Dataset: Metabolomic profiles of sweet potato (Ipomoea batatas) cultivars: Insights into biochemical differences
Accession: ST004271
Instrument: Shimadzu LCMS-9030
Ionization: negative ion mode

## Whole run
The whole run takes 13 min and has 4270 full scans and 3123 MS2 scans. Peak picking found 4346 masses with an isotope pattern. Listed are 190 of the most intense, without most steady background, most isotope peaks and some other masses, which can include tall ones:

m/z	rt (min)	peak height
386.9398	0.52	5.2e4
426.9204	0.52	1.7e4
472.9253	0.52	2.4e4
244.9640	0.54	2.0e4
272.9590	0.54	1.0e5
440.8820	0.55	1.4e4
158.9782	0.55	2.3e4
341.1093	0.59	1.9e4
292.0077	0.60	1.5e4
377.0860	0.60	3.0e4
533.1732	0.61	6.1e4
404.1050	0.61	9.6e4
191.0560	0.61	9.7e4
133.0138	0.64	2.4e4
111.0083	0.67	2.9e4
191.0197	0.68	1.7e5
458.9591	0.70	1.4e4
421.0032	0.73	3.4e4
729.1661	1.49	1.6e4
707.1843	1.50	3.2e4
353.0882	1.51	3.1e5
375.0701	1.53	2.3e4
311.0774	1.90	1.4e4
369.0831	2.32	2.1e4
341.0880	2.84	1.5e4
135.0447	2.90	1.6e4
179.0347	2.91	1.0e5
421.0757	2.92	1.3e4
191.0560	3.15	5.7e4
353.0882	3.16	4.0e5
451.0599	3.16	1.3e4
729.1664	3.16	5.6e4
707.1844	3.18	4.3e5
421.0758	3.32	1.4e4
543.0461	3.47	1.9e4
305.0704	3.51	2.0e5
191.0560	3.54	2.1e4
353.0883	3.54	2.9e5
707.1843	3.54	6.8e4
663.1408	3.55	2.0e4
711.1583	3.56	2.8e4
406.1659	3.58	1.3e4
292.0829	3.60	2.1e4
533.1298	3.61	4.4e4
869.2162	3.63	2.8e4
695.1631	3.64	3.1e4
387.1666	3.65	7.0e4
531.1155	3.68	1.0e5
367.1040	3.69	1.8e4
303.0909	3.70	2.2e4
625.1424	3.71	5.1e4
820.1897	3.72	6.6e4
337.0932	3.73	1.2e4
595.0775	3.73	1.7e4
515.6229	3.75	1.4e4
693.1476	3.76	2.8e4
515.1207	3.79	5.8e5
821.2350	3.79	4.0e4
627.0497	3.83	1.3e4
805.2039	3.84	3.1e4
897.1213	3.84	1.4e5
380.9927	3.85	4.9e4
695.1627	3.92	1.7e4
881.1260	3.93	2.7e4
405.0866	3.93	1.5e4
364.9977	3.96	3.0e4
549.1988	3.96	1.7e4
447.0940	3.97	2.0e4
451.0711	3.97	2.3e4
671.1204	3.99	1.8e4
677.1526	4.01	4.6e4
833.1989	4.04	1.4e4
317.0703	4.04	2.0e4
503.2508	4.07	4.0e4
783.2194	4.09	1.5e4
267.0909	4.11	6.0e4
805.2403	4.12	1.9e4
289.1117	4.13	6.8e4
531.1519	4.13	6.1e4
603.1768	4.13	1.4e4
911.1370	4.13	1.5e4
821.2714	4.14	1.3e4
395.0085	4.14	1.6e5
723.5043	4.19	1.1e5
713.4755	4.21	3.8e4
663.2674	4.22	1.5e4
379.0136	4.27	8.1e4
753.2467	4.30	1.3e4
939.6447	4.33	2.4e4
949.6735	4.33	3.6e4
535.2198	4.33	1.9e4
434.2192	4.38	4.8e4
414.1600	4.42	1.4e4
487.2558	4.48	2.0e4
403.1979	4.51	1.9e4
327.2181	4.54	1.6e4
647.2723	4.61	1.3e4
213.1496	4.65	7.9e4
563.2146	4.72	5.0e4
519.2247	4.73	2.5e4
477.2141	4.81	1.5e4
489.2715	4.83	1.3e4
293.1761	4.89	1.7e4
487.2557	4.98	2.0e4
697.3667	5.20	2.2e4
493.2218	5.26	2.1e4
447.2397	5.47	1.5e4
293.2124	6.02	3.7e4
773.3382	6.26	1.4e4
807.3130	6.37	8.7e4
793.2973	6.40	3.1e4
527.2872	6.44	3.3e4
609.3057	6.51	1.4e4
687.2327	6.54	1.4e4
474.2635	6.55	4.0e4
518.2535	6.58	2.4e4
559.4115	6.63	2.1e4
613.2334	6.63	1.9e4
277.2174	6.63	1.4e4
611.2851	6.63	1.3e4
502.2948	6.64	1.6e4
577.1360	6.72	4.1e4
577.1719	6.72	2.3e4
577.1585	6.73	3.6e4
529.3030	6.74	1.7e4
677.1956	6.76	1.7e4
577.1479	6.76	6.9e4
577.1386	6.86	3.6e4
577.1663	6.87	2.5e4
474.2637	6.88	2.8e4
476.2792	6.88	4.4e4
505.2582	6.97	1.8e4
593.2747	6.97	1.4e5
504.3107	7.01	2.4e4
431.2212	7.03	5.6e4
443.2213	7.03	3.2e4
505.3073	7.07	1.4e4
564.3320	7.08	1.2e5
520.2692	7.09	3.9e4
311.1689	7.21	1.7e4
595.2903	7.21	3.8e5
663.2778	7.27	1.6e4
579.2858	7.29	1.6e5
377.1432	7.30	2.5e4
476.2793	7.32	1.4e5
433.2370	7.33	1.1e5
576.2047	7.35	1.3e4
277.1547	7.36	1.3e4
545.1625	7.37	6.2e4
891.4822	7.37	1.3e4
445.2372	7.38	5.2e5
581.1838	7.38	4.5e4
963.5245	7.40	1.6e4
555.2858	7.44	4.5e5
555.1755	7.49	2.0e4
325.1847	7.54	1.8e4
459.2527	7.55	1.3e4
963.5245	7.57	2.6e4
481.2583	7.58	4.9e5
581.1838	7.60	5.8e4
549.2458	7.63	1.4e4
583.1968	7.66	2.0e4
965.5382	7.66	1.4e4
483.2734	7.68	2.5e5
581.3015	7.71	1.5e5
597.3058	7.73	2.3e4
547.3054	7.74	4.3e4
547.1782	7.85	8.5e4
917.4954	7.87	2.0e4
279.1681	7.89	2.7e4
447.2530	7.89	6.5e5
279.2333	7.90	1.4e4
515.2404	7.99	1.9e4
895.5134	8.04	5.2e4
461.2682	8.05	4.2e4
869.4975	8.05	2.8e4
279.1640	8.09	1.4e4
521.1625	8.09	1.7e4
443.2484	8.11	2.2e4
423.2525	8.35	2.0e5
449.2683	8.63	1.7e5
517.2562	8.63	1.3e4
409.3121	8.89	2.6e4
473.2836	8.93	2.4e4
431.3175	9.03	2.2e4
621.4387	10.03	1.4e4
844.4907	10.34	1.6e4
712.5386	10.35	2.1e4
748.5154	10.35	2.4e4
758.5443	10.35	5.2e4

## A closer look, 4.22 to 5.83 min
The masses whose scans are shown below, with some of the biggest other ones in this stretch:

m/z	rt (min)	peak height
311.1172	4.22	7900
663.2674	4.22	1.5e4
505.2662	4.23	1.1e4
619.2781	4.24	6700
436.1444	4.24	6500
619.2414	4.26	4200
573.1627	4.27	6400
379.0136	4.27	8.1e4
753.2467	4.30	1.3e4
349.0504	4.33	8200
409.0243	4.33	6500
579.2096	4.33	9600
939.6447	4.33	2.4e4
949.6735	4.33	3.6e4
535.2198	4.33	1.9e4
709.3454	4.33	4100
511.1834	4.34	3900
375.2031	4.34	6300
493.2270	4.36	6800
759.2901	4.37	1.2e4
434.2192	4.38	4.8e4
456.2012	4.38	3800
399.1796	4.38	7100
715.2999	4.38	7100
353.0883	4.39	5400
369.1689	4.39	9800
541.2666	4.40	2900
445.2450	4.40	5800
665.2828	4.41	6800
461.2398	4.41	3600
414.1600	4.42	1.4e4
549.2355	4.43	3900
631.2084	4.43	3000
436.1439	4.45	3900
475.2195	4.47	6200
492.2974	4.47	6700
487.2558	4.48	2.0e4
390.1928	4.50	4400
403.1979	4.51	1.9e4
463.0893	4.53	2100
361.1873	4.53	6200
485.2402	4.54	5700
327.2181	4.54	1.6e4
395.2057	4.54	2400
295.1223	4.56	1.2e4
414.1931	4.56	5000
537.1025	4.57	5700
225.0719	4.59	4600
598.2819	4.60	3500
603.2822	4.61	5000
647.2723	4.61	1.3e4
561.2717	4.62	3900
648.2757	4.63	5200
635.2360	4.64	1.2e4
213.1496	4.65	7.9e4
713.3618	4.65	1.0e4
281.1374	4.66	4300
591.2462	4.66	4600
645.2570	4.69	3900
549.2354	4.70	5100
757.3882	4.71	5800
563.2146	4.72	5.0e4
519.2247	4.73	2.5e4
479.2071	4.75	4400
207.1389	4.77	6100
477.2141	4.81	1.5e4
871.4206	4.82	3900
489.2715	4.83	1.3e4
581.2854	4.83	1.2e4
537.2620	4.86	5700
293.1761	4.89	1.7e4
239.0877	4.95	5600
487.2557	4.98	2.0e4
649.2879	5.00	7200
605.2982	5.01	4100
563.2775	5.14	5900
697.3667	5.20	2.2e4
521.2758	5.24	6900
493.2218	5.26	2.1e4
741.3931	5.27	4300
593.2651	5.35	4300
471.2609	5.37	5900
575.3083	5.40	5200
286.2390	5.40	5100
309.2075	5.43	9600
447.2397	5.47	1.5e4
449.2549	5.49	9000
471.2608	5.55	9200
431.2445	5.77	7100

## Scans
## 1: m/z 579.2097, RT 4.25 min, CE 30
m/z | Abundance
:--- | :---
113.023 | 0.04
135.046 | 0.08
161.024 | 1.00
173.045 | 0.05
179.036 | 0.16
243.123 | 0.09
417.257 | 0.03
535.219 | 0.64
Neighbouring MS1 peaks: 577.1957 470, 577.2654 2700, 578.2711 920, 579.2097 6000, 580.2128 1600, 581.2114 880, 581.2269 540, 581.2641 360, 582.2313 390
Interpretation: Composition C28H35O13-; not identified further.
Annotated peaks:
- 161.024: C9H5O3-
- 173.045: C7H9O5-
- 179.036: C9H7O4-
- 243.123: C12H19O5-
- 535.219: C27H35O11-

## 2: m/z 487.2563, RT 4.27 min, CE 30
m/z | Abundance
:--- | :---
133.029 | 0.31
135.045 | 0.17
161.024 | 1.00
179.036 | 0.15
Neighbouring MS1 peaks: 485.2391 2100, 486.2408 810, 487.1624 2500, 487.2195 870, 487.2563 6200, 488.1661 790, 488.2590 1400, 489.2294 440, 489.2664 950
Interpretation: Tentative composition C24H39O10-.
Annotated peaks:
- 133.029: C8H5O2-
- 135.045: C8H7O2-
- 161.024: C9H5O3-

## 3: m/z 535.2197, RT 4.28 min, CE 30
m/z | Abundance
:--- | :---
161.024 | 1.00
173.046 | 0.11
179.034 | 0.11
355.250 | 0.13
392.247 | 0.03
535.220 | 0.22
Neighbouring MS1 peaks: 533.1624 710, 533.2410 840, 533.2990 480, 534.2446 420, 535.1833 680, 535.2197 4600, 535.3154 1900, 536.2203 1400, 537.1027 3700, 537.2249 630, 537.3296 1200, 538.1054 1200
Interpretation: Comes out with scan 1, whose fragments include this mass, so it may be a piece formed before the scan. From this scan alone: Tentative composition C27H35O11-.
Annotated peaks:
- 161.024: C9H5O3-
- 173.046: C7H9O5-
- 535.220: precursor

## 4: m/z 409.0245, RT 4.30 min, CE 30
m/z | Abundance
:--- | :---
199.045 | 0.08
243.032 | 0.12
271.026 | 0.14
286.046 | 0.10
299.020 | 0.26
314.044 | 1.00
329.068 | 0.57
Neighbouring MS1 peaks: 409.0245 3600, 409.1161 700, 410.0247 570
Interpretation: Ion C17H13O10S-, likely [M-H]- of C17H14O10S; structure open.
Annotated peaks:
- 314.044: C16H10O7-•
- 329.068: C17H13O7-

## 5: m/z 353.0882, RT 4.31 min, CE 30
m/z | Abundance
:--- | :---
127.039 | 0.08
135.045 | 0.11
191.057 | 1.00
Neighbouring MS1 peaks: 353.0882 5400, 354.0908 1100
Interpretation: Chlorogenic Acid, O=C(C=Cc1ccc(O)c(O)c1)OC1CC(O)(C(=O)O)CC(O)C1O or a close isomer (C16H18O9, [M-H]-). Class: Organooxygen compounds.
Candidates for C16H18O9 [M-H]-, with the chance of each:
- Chlorogenic Acid, O=C(C=Cc1ccc(O)c(O)c1)OC1CC(O)(C(=O)O)CC(O)C1O, p=44%
- none of these, p=56%
Annotated peaks:
- 135.045: C8H7O2-
- 191.057: C7H11O6-

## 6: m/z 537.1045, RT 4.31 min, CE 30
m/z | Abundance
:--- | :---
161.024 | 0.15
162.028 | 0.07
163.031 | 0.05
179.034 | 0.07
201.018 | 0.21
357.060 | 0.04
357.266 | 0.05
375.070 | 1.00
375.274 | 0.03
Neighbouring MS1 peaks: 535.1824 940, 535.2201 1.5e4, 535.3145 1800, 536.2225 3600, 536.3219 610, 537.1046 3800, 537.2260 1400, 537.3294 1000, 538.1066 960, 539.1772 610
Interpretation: [M+Na-2H]- of C25H24O12; best candidate, uncertain: 3,4-di-O-caffeoylquinic acid, O=C(C=Cc1ccc(O)c(O)c1)OC1CC(O)(C(=O)O)CC(O)C1OC(=O)C=Cc1ccc(O)c(O)c1. Another ion of the same compound would help confirm this.
Annotated peaks:
- 161.024: C9H5O3-
- 179.034: C9H7O4-
- 201.018: C9H6NaO4-

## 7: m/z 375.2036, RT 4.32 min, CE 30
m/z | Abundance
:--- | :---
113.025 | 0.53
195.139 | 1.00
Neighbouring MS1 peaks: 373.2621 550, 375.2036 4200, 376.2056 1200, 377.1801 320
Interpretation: Ion C18H31O8-, likely [M-H]- of C18H32O8; structure open.
Candidates for C18H32O8 [M-H]-, with the chance of each:
- O=C(O)CCCCCCCC=CCCOC1OC(CO)C(O)C(O)C1O, p=16%
- none of these, p=84%
Annotated peaks:
- 113.025: C5H5O3-
- 195.139: C12H19O2-

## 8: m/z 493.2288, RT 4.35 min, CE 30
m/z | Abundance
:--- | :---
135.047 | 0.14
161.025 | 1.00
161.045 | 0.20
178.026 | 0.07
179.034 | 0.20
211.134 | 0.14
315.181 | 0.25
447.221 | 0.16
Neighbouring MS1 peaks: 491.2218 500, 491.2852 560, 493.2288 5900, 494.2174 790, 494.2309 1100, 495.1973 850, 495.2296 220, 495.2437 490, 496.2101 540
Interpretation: Composition C22H37O12-; not identified further.
Annotated peaks:
- 161.025: C9H5O3-
- 161.045: C6H9O5-
- 179.034: C9H7O4-
- 211.134: C12H19O3-
- 315.181: C16H27O6-

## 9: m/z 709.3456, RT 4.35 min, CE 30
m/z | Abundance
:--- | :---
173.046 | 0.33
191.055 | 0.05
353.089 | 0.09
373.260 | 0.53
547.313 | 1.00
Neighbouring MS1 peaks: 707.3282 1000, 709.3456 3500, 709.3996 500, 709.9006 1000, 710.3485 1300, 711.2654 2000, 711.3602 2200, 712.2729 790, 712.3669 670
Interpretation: Tentative composition C36H53O14-.
Annotated peaks:
- 353.089: C16H17O9-
- 373.260: C20H37O6-
- 547.313: C27H47O11-

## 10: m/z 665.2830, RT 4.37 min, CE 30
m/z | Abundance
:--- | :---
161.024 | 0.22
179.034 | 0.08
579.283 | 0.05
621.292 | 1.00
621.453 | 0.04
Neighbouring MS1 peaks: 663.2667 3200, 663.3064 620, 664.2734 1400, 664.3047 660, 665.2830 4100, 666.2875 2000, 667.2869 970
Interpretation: Composition C33H45O14-; not identified further. Class: Prenol lipids.
Annotated peaks:
- 161.024: C9H5O3-
- 179.034: C9H7O4-
- 579.283: C30H43O11-
- 621.292: C32H45O12-

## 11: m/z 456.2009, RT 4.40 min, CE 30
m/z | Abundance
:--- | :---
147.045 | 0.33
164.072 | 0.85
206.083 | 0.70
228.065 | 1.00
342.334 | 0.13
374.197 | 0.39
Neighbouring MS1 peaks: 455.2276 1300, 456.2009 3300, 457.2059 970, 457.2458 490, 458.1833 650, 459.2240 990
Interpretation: Ion C23H31NNaO7-, likely [M+Na-2H]- of C23H33NO7; structure open. Class: Carboxylic acids and derivatives. Another ion of the same compound would help confirm this.
Annotated peaks:
- 147.045: C9H7O2-
- 164.072: C9H10NO2-
- 206.083: C11H12NO3-
- 228.065: C11H11NNaO3-
- 374.197: C21H28NO5-

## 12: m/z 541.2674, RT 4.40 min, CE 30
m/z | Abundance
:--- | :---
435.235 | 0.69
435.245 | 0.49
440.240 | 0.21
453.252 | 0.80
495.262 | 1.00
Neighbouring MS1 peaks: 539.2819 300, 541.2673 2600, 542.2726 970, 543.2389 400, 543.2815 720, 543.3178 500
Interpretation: Composition C27H41O11-; not identified further. A better scan would help confirm this.

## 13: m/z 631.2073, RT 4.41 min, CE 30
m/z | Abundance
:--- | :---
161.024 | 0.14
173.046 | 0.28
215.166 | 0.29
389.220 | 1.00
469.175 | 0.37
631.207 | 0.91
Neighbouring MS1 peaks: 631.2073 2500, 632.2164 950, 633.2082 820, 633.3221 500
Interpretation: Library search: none. Formula candidates: C31H36ClN2O10-, score 0.13.

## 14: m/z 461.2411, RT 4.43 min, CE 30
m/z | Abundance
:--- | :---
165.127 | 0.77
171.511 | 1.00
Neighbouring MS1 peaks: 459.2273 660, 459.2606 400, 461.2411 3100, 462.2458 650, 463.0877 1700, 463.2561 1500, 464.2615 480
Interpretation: Tentative composition C22H37O10-. A better scan would help confirm this. Much of the strong signal is not assigned to this ion.

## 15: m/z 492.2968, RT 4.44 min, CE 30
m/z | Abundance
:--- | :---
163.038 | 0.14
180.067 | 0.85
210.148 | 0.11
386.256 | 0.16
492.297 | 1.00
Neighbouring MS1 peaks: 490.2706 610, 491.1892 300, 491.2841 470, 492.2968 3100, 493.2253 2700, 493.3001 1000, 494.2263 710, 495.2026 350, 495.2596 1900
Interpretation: Tentative composition C27H42NO7-. Class: Carboxylic acids and derivatives.
Annotated peaks:
- 180.067: C9H10NO3-
- 386.256: C20H36NO6-
- 492.297: precursor

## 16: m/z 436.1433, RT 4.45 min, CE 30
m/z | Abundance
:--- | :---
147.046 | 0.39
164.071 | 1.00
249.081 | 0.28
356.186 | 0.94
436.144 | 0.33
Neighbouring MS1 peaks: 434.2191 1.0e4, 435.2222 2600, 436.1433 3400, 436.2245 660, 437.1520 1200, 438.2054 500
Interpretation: Tentative composition C19H27NNaO7S-. Another ion of the same compound would help confirm this.

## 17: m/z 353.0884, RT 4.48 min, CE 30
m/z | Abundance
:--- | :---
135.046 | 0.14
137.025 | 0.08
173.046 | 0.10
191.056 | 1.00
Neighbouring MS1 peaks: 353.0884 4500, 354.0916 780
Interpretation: [M-H]- of C16H18O9, probably Chlorogenic Acid, O=C(C=Cc1ccc(O)c(O)c1)OC1CC(O)(C(=O)O)CC(O)C1O. Class: Organooxygen compounds.
Candidates for C16H18O9 [M-H]-, with the chance of each:
- Chlorogenic Acid, O=C(C=Cc1ccc(O)c(O)c1)OC1CC(O)(C(=O)O)CC(O)C1O, p=88%
- none of these, p=12%
Annotated peaks:
- 135.046: C8H7O2- from *C=Cc1ccc(O)c(O)c1
- 137.025: C7H5O3-
- 173.046: C7H9O5- from *C1CC(O)(C(=O)O)CC(O)C1O
- 191.056: C7H11O6- quinate

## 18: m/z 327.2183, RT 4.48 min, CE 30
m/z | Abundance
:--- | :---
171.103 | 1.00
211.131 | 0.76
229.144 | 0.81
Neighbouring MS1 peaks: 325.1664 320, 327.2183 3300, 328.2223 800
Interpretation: A weak lead: FA 18:2;O3, C18H32O5, [M-H]-. A better scan would help confirm this.
Annotated peaks:
- 171.103: C9H15O3-
- 229.144: C12H21O4-

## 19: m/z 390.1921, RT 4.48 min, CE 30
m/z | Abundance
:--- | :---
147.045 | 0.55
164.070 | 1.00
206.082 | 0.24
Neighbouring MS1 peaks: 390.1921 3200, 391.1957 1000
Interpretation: Tentative composition C21H28NO6-. A better scan would help confirm this.

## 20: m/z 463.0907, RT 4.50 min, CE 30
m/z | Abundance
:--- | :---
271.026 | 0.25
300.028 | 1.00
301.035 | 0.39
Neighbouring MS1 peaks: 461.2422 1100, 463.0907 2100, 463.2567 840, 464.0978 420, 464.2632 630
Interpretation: [M-H]- of C21H20O12; probably Hyperoside, O=c1c(OC2OC(CO)C(O)C(O)C2O)c(-c2ccc(O)c(O)c2)oc2cc(O)cc(O)c12 or a near isomer. Class: Flavonoids.
Candidates for C21H20O12 [M-H]-, with the chance of each:
- Hyperoside, O=c1c(OC2OC(CO)C(O)C(O)C2O)c(-c2ccc(O)c(O)c2)oc2cc(O)cc(O)c12, p=28%
- Isoquercitroside, O=c1c(OC2OC(C(O)CO)C(O)C2O)c(-c2ccc(O)c(O)c2)oc2cc(O)cc(O)c12, p=9%
- none of these, p=63%
Annotated peaks:
- 300.028: C15H8O7-•
- 301.035: C15H9O7-

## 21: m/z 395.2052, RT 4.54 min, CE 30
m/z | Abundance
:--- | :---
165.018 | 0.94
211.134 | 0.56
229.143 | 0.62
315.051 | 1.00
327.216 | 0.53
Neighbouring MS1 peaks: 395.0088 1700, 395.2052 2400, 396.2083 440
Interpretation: Appears at about the same time as scan 18, and the two masses fit one molecule, C18H32O5, as [M-H]- there and [M-H+HCOONa]- here. The ion is then C19H32NaO7-.
Annotated peaks:
- 165.018: C6H6NaO4-
- 211.134: C12H19O3-

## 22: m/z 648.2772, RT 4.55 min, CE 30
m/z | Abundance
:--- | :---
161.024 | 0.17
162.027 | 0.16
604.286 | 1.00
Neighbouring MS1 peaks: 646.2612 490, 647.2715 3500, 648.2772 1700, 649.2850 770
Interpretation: Tentative composition C33H43O13-. What was isolated is the M+1 isotope of that ion.

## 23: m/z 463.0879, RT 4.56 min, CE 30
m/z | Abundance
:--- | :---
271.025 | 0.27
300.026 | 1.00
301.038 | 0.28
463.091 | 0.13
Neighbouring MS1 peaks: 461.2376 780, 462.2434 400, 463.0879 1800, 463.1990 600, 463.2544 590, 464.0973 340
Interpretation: [M-H]- of C21H20O12; probably Hyperoside, O=c1c(OC2OC(CO)C(O)C(O)C2O)c(-c2ccc(O)c(O)c2)oc2cc(O)cc(O)c12 or a near isomer. Class: Flavonoids.
Candidates for C21H20O12 [M-H]-, with the chance of each:
- Hyperoside, O=c1c(OC2OC(CO)C(O)C(O)C2O)c(-c2ccc(O)c(O)c2)oc2cc(O)cc(O)c12, p=28%
- Isoquercitroside, O=c1c(OC2OC(C(O)CO)C(O)C2O)c(-c2ccc(O)c(O)c2)oc2cc(O)cc(O)c12, p=9%
- none of these, p=63%
Annotated peaks:
- 300.026: C15H8O7-•
- 463.091: precursor

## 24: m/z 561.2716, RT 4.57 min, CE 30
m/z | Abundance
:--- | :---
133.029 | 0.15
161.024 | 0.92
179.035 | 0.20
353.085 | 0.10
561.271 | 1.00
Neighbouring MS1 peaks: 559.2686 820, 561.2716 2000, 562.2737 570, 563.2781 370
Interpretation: Ion C30H41O10-, likely [M-H]- of C30H42O10; structure open. Class: Prenol lipids.
Annotated peaks:
- 133.029: C8H5O2-
- 161.024: C9H5O3-
- 179.035: C9H7O4-
- 561.271: precursor

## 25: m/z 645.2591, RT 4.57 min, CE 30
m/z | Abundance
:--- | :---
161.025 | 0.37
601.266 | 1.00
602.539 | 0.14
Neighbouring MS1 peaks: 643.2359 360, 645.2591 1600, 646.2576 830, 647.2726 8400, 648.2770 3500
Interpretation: Tentative composition C33H41O13-. A better scan would help confirm this.
Annotated peaks:
- 161.025: C9H5O3-
- 601.266: C32H41O11-

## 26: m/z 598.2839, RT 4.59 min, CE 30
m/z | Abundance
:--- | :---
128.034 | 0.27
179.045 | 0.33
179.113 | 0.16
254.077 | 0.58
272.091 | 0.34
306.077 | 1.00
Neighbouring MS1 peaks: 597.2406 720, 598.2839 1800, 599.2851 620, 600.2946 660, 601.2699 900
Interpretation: Tentative composition C28H44N3O9S-. Class: Carboxylic acids and derivatives. A better scan would help confirm this.

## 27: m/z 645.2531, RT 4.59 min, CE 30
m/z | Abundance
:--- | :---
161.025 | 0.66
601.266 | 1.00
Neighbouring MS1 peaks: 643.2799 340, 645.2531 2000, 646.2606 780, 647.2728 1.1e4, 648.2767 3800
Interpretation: Tentative composition C33H41O13-.
Annotated peaks:
- 161.025: C9H5O3-
- 601.266: C32H41O11-

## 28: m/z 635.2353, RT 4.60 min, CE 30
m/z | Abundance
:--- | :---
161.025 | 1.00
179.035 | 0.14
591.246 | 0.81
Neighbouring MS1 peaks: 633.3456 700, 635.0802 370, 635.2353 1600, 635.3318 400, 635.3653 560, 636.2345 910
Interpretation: Ion C31H39O14-, likely [M-H]- of C31H40O14; structure open.
Annotated peaks:
- 161.025: C9H5O3-
- 179.035: C9H7O4-
- 591.246: C30H39O12-

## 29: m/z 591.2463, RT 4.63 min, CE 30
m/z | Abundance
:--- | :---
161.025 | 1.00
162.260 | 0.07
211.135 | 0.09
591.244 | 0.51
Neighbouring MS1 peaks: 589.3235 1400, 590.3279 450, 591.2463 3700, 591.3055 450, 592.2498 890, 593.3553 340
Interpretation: Ion C30H39O12-, likely [M-H]- of C30H40O12; structure open. A better scan would help confirm this.
Annotated peaks:
- 161.025: C9H5O3-
- 591.244: precursor

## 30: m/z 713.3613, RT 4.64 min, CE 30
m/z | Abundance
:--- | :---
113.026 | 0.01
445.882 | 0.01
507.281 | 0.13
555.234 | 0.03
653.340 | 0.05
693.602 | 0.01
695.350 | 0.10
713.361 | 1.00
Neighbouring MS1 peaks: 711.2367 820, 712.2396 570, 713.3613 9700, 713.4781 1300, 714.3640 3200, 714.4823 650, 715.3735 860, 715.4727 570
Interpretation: Tentative composition C32H57O17-. A better scan would help confirm this.
Annotated peaks:
- 507.281: C24H43O11-
- 653.340: C30H53O15-
- 695.350: C32H55O16-
- 713.361: precursor

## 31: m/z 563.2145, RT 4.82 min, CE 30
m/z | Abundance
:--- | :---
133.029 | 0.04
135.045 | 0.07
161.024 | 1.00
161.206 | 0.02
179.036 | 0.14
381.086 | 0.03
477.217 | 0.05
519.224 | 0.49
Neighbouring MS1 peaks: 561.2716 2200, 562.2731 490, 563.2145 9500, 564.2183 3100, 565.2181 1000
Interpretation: Ion C28H35O12-, likely [M-H]- of C28H36O12; structure open.
Annotated peaks:
- 135.045: C8H7O2-
- 161.024: C9H5O3-
- 179.036: C9H7O4-
- 519.224: C27H35O10-

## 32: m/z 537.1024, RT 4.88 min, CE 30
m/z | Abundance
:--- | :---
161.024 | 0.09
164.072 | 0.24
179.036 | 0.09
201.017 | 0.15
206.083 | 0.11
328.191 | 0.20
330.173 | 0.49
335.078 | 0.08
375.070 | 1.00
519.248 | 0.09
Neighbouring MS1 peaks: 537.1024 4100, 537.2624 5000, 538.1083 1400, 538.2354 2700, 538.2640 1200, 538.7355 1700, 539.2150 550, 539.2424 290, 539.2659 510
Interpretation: [M+Na-2H]- of C25H24O12, probably 3,4-di-O-caffeoylquinic acid, O=C(C=Cc1ccc(O)c(O)c1)OC1CC(O)(C(=O)O)CC(O)C1OC(=O)C=Cc1ccc(O)c(O)c1. Class: Organooxygen compounds. Another ion of the same compound would help confirm this. The spectrum may be mixed.
Annotated peaks:
- 161.024: C9H5O3- from *C(=O)C=Cc1ccc(O)c(O)c1
- 201.017: C9H6NaO4-
- 335.078: C16H15O8-

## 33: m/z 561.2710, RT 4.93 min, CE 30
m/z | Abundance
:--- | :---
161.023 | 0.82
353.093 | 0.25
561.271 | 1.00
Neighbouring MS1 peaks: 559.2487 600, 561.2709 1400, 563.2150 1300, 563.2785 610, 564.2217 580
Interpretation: Tentative composition C30H41O10-. A better scan would help confirm this.
Annotated peaks:
- 161.023: C9H5O3-
- 561.271: precursor

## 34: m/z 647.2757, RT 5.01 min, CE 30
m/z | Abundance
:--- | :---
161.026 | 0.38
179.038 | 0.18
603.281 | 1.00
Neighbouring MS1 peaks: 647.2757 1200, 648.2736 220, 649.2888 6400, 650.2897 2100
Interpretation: Tentative composition C33H43O13-. A better scan would help confirm this.
Annotated peaks:
- 603.281: C32H43O11-

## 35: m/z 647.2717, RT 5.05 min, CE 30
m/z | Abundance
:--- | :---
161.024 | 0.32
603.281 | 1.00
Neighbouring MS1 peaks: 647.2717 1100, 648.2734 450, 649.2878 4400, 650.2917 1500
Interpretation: Ion C33H43O13-, likely [M-H]- of C33H44O13; structure open.
Annotated peaks:
- 161.024: C9H5O3-
- 603.281: C32H43O11-

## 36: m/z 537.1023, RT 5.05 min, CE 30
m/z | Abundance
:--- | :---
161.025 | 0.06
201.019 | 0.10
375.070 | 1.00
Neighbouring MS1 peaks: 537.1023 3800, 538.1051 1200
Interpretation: [M+Na-2H]- of C25H24O12, probably 3,4-di-O-caffeoylquinic acid, O=C(C=Cc1ccc(O)c(O)c1)OC1CC(O)(C(=O)O)CC(O)C1OC(=O)C=Cc1ccc(O)c(O)c1. Class: Organooxygen compounds. Another ion of the same compound would help confirm this.
Annotated peaks:
- 161.025: C9H5O3- from *C(=O)C=Cc1ccc(O)c(O)c1

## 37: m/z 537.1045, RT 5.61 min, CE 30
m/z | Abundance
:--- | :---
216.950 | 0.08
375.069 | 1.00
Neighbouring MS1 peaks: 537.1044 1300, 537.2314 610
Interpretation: [M+Na-2H]- of C25H24O12; best candidate, uncertain: 3,4-di-O-caffeoylquinic acid, O=C(C=Cc1ccc(O)c(O)c1)OC1CC(O)(C(=O)O)CC(O)C1OC(=O)C=Cc1ccc(O)c(O)c1. Class: Organooxygen compounds. Another ion of the same compound would help confirm this.
Annotated peaks:
- 375.069: C16H16NaO9-

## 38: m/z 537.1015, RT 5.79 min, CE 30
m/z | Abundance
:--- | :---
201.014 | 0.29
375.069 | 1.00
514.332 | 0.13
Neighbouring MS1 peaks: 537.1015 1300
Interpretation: [M+Na-2H]- of C25H24O12, probably 3,4-di-O-caffeoylquinic acid, O=C(C=Cc1ccc(O)c(O)c1)OC1CC(O)(C(=O)O)CC(O)C1OC(=O)C=Cc1ccc(O)c(O)c1. Class: Organooxygen compounds. Another ion of the same compound would help confirm this.
Annotated peaks:
- 375.069: C16H16NaO9-

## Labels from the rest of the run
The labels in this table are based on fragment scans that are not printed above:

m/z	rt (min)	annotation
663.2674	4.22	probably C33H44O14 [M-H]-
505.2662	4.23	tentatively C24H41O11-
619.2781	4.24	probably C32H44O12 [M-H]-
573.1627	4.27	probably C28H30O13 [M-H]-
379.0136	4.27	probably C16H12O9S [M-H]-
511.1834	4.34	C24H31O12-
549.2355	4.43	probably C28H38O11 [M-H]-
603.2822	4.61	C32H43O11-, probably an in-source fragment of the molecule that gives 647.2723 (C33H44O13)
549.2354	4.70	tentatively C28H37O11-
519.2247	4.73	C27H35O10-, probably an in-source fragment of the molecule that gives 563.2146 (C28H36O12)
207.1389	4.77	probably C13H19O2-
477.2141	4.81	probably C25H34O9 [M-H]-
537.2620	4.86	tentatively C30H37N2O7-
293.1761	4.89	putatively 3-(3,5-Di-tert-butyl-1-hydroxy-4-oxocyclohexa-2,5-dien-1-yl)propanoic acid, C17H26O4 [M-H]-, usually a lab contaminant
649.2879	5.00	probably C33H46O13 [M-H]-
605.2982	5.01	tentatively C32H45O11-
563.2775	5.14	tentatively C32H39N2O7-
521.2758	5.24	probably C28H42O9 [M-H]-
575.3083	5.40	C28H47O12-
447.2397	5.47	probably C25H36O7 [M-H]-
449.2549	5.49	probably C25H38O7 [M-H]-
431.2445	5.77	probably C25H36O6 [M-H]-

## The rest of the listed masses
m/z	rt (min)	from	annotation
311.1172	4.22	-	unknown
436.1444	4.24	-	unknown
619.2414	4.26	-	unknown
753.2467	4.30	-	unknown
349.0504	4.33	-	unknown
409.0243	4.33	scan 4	probably C17H14O10S [M-H]-
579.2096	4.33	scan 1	C28H35O13-
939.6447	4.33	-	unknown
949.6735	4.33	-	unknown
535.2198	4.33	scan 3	tentatively C27H35O11-
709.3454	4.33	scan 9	tentatively C36H53O14-
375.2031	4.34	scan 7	probably C18H32O8 [M-H]-
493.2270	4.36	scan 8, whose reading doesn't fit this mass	unknown
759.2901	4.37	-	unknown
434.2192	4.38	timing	probably [M-H]- of the molecule that gives 456.2012 (C23H33NO7)
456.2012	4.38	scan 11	probably C23H33NO7 [M+Na-2H]-
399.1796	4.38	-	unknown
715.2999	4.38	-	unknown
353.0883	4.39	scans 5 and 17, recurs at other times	Chlorogenic Acid or an isomer, C16H18O9 [M-H]- (perhaps background, or a peak's tail)
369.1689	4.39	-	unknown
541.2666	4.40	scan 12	probably C27H41O11-
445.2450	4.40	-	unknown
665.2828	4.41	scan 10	C33H45O14-
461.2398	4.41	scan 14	tentatively C22H37O10- (the spectrum may be mixed)
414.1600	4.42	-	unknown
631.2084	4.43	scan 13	unknown
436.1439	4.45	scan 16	tentatively C19H27NNaO7S-
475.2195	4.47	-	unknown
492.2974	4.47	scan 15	tentatively C27H42NO7-
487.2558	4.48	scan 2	tentatively C24H39O10-
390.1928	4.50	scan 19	tentatively C21H28NO6-
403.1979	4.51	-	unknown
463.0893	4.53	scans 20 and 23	likely Hyperoside or an isomer, C21H20O12 [M-H]-
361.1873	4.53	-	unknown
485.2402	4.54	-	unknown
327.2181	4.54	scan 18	tentatively FA 18:2;O3, C18H32O5 [M-H]-
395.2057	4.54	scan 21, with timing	probably [M-H+HCOONa]- of the molecule that gives 327.2181 (tentatively FA 18:2;O3)
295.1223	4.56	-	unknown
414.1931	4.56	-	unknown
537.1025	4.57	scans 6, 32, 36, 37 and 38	likely 3,4-di-O-caffeoylquinic acid, C25H24O12 [M+Na-2H]- (the spectrum may be mixed)
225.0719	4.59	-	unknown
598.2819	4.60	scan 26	tentatively C28H44N3O9S-
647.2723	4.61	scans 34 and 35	probably C33H44O13 [M-H]-
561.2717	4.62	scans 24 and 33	probably C30H42O10 [M-H]-
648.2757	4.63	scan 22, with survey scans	probably an isotope peak of 647.2723
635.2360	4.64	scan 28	probably C31H40O14 [M-H]-
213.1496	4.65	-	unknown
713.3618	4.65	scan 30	tentatively C32H57O17-
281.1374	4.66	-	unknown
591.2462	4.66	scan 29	probably C30H40O12 [M-H]-
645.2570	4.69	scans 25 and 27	tentatively C33H41O13-
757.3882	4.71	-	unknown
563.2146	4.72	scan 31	probably C28H36O12 [M-H]-
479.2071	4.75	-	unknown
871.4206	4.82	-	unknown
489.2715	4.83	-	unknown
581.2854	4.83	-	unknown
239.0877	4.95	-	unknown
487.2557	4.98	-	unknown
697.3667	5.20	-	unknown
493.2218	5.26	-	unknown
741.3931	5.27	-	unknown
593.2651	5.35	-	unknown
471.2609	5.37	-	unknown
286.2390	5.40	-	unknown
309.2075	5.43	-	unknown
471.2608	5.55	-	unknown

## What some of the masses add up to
- At 4.38 min, 2 masses probably come from one molecule, C23H33NO7: 456.2012 [M+Na-2H]- and 434.2192 [M-H]-.
- At 4.54 min, 2 masses probably come from one molecule, tentatively FA 18:2;O3 (C18H32O5): 327.2181 [M-H]- and 395.2057 [M-H+HCOONa]-.
- At 4.61 min, 2 masses probably come from one molecule, C33H44O13: 647.2723 [M-H]- and 603.2822 fragment.
- At 4.72 min, 2 masses probably come from one molecule, C28H36O12: 563.2146 [M-H]- and 519.2247 fragment.